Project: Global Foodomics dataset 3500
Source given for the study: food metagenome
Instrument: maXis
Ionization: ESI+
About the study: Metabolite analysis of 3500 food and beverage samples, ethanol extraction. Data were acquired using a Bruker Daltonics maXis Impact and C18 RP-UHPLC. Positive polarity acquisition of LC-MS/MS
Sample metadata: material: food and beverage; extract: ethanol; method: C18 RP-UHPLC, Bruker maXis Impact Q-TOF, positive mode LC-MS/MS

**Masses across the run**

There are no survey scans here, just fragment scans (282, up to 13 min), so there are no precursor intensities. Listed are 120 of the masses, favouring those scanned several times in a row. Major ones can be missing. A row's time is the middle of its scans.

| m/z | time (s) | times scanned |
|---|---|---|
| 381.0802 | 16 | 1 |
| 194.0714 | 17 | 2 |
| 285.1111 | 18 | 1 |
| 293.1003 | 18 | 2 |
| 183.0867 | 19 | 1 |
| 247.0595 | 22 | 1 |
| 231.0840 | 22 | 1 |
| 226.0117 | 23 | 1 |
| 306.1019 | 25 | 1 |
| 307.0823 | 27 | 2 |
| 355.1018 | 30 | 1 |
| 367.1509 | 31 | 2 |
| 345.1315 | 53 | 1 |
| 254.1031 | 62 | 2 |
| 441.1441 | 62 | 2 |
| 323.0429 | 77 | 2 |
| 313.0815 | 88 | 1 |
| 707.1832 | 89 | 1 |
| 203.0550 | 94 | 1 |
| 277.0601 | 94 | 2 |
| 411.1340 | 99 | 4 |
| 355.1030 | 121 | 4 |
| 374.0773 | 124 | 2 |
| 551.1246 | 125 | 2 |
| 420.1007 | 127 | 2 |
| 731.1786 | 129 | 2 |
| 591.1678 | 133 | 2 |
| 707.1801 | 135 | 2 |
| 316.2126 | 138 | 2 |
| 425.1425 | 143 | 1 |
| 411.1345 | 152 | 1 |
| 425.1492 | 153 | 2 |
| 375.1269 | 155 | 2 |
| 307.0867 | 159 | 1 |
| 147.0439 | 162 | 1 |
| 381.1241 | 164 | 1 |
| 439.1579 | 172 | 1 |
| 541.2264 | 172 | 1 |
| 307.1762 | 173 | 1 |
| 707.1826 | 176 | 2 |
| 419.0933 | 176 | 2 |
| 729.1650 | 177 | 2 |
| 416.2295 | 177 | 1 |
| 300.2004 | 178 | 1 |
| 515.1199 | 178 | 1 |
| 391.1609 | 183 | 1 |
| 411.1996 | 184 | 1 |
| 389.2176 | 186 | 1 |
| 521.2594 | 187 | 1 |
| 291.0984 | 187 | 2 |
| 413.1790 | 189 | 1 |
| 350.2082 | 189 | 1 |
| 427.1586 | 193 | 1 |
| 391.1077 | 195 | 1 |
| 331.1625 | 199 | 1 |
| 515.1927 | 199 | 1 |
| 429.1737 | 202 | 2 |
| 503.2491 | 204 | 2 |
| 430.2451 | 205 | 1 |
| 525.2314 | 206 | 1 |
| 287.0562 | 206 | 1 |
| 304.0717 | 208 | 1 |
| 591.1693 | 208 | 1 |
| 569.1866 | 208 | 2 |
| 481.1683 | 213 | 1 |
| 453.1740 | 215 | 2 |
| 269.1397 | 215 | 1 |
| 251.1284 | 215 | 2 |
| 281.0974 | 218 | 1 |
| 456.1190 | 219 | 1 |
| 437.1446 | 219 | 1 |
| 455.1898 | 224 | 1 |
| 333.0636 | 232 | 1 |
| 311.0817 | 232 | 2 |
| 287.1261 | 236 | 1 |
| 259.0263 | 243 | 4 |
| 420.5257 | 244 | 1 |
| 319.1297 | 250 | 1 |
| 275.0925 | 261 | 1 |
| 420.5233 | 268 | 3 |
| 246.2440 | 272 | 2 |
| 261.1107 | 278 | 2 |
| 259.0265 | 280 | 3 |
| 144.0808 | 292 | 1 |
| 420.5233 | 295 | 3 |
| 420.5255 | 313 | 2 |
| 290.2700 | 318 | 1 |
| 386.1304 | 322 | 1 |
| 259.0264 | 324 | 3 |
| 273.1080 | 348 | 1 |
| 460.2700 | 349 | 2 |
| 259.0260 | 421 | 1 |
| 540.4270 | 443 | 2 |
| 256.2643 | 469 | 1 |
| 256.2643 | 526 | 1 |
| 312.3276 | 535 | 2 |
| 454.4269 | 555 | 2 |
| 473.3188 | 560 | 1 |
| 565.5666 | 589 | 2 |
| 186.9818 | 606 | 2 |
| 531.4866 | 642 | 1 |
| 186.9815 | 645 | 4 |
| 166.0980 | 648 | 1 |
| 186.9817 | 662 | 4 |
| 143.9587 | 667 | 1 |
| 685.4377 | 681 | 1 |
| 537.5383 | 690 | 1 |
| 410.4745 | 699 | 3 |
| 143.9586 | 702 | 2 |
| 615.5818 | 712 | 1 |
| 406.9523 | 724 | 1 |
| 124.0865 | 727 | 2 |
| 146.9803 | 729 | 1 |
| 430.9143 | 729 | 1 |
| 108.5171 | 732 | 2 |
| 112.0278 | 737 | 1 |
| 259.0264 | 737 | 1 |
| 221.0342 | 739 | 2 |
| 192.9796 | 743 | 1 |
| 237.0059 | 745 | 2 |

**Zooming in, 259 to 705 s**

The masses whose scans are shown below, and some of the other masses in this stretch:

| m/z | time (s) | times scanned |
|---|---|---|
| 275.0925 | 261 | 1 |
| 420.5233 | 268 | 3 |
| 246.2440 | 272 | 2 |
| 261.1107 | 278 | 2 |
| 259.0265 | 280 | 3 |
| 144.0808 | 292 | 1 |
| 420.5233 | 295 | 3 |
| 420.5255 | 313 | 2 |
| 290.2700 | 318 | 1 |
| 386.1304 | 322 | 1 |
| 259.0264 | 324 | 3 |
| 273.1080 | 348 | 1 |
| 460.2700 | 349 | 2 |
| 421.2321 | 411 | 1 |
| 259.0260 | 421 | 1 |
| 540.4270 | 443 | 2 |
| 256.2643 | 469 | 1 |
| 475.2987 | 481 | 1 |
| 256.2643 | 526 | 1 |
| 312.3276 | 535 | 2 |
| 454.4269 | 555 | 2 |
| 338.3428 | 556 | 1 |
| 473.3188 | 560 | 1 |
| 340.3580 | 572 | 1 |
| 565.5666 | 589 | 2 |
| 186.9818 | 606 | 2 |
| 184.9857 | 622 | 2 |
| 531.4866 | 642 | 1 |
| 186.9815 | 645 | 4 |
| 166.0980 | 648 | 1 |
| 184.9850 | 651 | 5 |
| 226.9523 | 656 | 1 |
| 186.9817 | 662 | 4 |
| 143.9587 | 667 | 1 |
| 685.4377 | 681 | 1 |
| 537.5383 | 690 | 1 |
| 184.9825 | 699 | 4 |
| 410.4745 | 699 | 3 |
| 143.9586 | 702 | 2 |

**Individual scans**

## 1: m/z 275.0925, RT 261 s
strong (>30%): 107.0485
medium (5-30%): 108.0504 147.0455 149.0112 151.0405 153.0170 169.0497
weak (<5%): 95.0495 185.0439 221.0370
No confident formula. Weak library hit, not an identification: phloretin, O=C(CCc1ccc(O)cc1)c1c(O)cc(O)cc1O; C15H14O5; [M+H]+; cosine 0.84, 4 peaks.

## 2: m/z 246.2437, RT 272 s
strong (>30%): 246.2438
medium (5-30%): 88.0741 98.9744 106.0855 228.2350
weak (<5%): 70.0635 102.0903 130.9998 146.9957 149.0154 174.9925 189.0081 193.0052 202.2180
The ion is C14H32NO2+. A better scan would help confirm this.

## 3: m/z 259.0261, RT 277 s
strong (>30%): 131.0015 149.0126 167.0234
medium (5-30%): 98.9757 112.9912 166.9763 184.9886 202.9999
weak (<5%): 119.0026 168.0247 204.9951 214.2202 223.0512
Reads as metal adduct ion.

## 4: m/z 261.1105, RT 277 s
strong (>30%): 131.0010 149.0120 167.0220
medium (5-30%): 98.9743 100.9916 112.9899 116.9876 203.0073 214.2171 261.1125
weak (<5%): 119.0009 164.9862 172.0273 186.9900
Likely calcium adduct ion: CaC7H22N2O4Na+.

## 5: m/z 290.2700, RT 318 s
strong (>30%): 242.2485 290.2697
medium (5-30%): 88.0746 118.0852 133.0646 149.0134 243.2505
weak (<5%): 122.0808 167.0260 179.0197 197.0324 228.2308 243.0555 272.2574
Ion C16H36NO3+, likely [M+H]+ of C16H35NO3; structure open. Class: Organonitrogen compounds.
Peaks:
  118.0852 C5H12NO2+
  242.2485 C15H32NO+ loss of CH4O2
  272.2574 C16H34NO2+ loss of H2O
  290.2697 C16H36NO3+ precursor
Structure candidates for C16H35NO3 [M+H]+, most likely first:
  N,N-bis(2-hydroxyethyl)dodecan-1-amine oxide, CCCCCCCCCCCC[N+]([O-])(CCO)CCO, p=0.46
  not listed, p=0.54

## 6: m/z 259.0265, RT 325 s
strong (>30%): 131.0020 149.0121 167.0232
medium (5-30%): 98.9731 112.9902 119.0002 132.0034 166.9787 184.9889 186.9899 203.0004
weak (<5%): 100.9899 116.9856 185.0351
Reads as metal adduct ion.

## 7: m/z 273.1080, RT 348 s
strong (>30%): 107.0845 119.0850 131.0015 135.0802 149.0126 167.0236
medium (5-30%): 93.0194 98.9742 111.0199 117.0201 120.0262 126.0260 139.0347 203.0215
Fragments with one fitting formula: 119.0850 C9H11+, 107.0845 C8H11+. No confident formula. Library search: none.

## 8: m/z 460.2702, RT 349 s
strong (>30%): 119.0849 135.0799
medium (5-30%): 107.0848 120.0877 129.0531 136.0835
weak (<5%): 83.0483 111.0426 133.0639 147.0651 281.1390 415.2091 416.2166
Fragments with one fitting formula: 119.0849 C9H11+, 107.0848 C8H11+. No confident formula. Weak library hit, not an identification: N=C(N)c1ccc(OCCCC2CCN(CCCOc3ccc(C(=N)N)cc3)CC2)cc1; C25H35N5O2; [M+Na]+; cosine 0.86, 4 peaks.

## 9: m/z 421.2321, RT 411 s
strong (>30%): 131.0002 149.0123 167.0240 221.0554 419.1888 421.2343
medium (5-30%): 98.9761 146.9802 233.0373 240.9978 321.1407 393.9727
The ion is C18H39NaO7P+. A better scan would help confirm this.

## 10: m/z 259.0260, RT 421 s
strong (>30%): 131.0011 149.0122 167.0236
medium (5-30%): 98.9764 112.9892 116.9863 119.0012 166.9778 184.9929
Reads as metal adduct ion.

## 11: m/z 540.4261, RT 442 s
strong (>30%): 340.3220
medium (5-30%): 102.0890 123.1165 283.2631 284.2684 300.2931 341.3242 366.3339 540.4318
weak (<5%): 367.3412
Ion C31H58NO6+, likely [M+H]+ of C31H57NO6; structure open. Class: Fatty Acyls.
Peaks:
  123.1165 C9H15+
  283.2631 C18H35O2+
  340.3220 C21H42NO2+
  540.4318 C31H58NO6+ precursor
Structure candidates for C31H57NO6 [M+H]+, most likely first:
  CCCCCCCCCCCCCCCC(=O)OCCN1C(C)(C)CC(OC(=O)CCC(=O)O)CC1(C)C (in silico), p=0.23
  not listed, p=0.77

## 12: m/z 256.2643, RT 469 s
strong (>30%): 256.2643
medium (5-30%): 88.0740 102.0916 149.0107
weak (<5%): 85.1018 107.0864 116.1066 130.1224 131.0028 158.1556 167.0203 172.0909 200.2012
Ion C16H34NO+, likely [M+H]+ of C16H33NO; structure open.

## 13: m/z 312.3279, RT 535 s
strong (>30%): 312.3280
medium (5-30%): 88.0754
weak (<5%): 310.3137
Ion formula probably C20H42NO+.
Peaks:
  88.0754 C4H10NO+
  312.3280 C20H42NO+ precursor
Structure candidates for C20H41NO [M+H]+, most likely first:
  4-hexadecylmorpholine, CCCCCCCCCCCCCCCCN1CCOCC1, p=0.14
  not listed, p=0.86

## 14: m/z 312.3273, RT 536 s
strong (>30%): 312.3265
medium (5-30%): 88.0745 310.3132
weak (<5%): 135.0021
The ion is C20H42NO+. A better scan would help confirm this.

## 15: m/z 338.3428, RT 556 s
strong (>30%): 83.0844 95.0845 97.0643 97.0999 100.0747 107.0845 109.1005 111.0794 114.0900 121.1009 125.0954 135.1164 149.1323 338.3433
The ion is C22H44NO+. Class: Fatty Acyls.
Peaks:
  95.0845 C7H11+
  97.0643 C6H9O+
  100.0747 C5H10NO+
  107.0845 C8H11+
  109.1005 C8H13+
  111.0794 C7H11O+
  121.1009 C9H13+
  125.0954 C8H13O+
  135.1164 C10H15+
  149.1323 C11H17+
  338.3433 C22H44NO+ precursor

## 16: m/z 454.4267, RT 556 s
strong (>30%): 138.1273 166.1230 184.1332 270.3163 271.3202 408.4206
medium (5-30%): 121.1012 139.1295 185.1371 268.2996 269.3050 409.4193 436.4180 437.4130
[M+H]+ of C28H55NO3; a weak lead is 10-(octadecylamino)-10-oxodecanoic acid, CCCCCCCCCCCCCCCCCCNC(=O)CCCCCCCCC(=O)O or something close to it. Class: Fatty Acyls.
Peaks:
  121.1012 C9H13+
  138.1273 C9H16N+
  166.1230 C10H16NO+
  184.1332 C10H18NO2+
  268.2996 C18H38N+
  270.3163 C18H40N+
  408.4206 C27H54NO+ loss of CH2O2

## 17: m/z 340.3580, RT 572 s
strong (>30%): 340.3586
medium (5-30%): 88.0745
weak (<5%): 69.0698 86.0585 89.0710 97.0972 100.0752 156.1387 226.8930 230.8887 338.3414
The ion is C22H46NO+. A better scan would help confirm this.

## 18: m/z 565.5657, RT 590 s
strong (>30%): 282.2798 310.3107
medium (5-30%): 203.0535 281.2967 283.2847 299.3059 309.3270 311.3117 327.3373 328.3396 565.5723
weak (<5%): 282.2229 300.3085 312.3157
[M+H]+ of C36H72N2O2; probably N-[2-(hexadecanoylamino)ethyl]octadecanamide, CCCCCCCCCCCCCCCCCC(=O)NCCNC(=O)CCCCCCCCCCCCCCC or a near isomer. Class: Fatty Acyls.
Peaks:
  282.2798 C18H36NO+
  299.3059 C18H39N2O+
  309.3270 C20H41N2+
  310.3107 C20H40NO+
  327.3373 C20H43N2O+
  565.5723 C36H73N2O2+ precursor

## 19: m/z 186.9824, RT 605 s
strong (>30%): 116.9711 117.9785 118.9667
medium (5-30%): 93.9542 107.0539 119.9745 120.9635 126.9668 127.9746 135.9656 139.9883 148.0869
Reads as inorganic or metal-containing ion.

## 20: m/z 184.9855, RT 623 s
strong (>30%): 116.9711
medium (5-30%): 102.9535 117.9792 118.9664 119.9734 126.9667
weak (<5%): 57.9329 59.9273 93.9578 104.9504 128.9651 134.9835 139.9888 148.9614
Reads as inorganic or metal-containing ion.

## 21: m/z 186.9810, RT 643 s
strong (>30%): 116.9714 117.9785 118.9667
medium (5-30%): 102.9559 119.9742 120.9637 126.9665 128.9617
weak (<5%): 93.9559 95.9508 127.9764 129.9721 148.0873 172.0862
Reads as inorganic or metal-containing ion.

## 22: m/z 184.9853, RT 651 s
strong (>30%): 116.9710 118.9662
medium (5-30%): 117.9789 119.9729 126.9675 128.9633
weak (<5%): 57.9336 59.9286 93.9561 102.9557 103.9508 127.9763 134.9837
Reads as inorganic or metal-containing ion.

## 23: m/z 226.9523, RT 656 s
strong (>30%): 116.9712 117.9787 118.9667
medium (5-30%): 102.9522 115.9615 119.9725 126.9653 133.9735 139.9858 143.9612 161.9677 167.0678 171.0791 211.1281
Reads as salt cluster ion.

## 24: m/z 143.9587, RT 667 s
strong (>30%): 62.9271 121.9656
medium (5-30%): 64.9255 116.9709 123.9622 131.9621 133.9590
Reads as inorganic or metal-containing ion.

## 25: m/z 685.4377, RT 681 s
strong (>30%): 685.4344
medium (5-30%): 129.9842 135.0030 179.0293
Ion formula probably C42H63NaO4P+. Another ion of the same compound would help confirm this.

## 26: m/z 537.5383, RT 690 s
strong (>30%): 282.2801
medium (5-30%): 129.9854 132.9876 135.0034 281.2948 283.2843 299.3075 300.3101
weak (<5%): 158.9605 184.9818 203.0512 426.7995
Ion formula probably C34H69N2O2+. A better scan would help confirm this.
Peaks:
  281.2948 C18H37N2+
  282.2801 C18H36NO+
Structure candidates for C34H68N2O2 [M+H]+, most likely first:
  N-[2-(hexadecanoylamino)ethyl]hexadecanamide, CCCCCCCCCCCCCCCC(=O)NCCNC(=O)CCCCCCCCCCCCCCC, p=0.28
  2-hexyl-N-[2-(2-hexyldecanoylamino)ethyl]decanamide, CCCCCCCCC(CCCCCC)C(=O)NCCNC(=O)C(CCCCCC)CCCCCCCC, p=0.05
  not listed, p=0.67

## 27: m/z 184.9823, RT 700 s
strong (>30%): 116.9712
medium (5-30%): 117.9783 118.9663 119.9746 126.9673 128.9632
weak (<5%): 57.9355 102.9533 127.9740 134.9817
Reads as inorganic or metal-containing ion.

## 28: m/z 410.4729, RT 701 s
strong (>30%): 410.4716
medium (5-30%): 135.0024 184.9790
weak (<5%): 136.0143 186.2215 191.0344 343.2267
Ion formula probably C28H60N+.

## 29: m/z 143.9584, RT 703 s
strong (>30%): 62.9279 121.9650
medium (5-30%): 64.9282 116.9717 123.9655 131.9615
Reads as inorganic or metal-containing ion.

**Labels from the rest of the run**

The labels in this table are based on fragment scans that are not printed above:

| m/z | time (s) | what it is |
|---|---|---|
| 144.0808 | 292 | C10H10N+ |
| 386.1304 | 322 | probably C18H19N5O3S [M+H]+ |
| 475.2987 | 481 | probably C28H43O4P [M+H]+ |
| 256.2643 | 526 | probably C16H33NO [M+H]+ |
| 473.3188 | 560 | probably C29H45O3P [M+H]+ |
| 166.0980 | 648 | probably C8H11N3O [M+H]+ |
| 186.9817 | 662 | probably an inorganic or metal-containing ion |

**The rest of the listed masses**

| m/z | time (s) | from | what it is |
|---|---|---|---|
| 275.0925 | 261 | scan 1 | unknown |
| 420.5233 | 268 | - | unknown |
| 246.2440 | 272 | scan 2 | probably C14H32NO2+ |
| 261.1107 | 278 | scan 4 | probably a calcium adduct ion |
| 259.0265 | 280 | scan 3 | probably a metal adduct ion |
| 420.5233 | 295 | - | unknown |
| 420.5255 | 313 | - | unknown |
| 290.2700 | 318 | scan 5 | probably C16H35NO3 [M+H]+ |
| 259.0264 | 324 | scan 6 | probably a metal adduct ion |
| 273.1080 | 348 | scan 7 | unknown |
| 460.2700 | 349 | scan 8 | unknown |
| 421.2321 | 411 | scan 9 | probably C18H39NaO7P+ |
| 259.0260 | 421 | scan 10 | probably a metal adduct ion |
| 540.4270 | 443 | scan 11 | probably C31H57NO6 [M+H]+ |
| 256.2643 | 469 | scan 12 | probably C16H33NO [M+H]+ |
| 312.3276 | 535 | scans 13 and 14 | tentatively C20H42NO+ |
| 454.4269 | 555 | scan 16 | tentatively 10-(octadecylamino)-10-oxodecanoic acid or an isomer, C28H55NO3 [M+H]+, usually a lab contaminant |
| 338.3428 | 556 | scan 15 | C22H44NO+ |
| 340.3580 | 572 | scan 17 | probably C22H46NO+ |
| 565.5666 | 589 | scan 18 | likely N-[2-(hexadecanoylamino)ethyl]octadecanamide or an isomer, C36H72N2O2 [M+H]+, usually a lab contaminant |
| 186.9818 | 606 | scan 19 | probably an inorganic or metal-containing ion |
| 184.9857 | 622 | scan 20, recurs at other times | probably an inorganic or metal-containing ion (perhaps background, or a peak's tail) |
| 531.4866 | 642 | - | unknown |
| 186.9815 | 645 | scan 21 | probably an inorganic or metal-containing ion |
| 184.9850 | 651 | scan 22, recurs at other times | probably an inorganic or metal-containing ion (perhaps background, or a peak's tail) |
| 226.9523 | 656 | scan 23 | probably a salt cluster ion |
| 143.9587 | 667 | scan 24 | probably an inorganic or metal-containing ion |
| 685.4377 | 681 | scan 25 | tentatively C42H63NaO4P+ |
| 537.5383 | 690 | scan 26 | tentatively C34H69N2O2+ |
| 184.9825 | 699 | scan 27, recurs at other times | probably an inorganic or metal-containing ion (perhaps background, or a peak's tail) |
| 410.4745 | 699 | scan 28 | tentatively C28H60N+ |
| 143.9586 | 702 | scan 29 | probably an inorganic or metal-containing ion |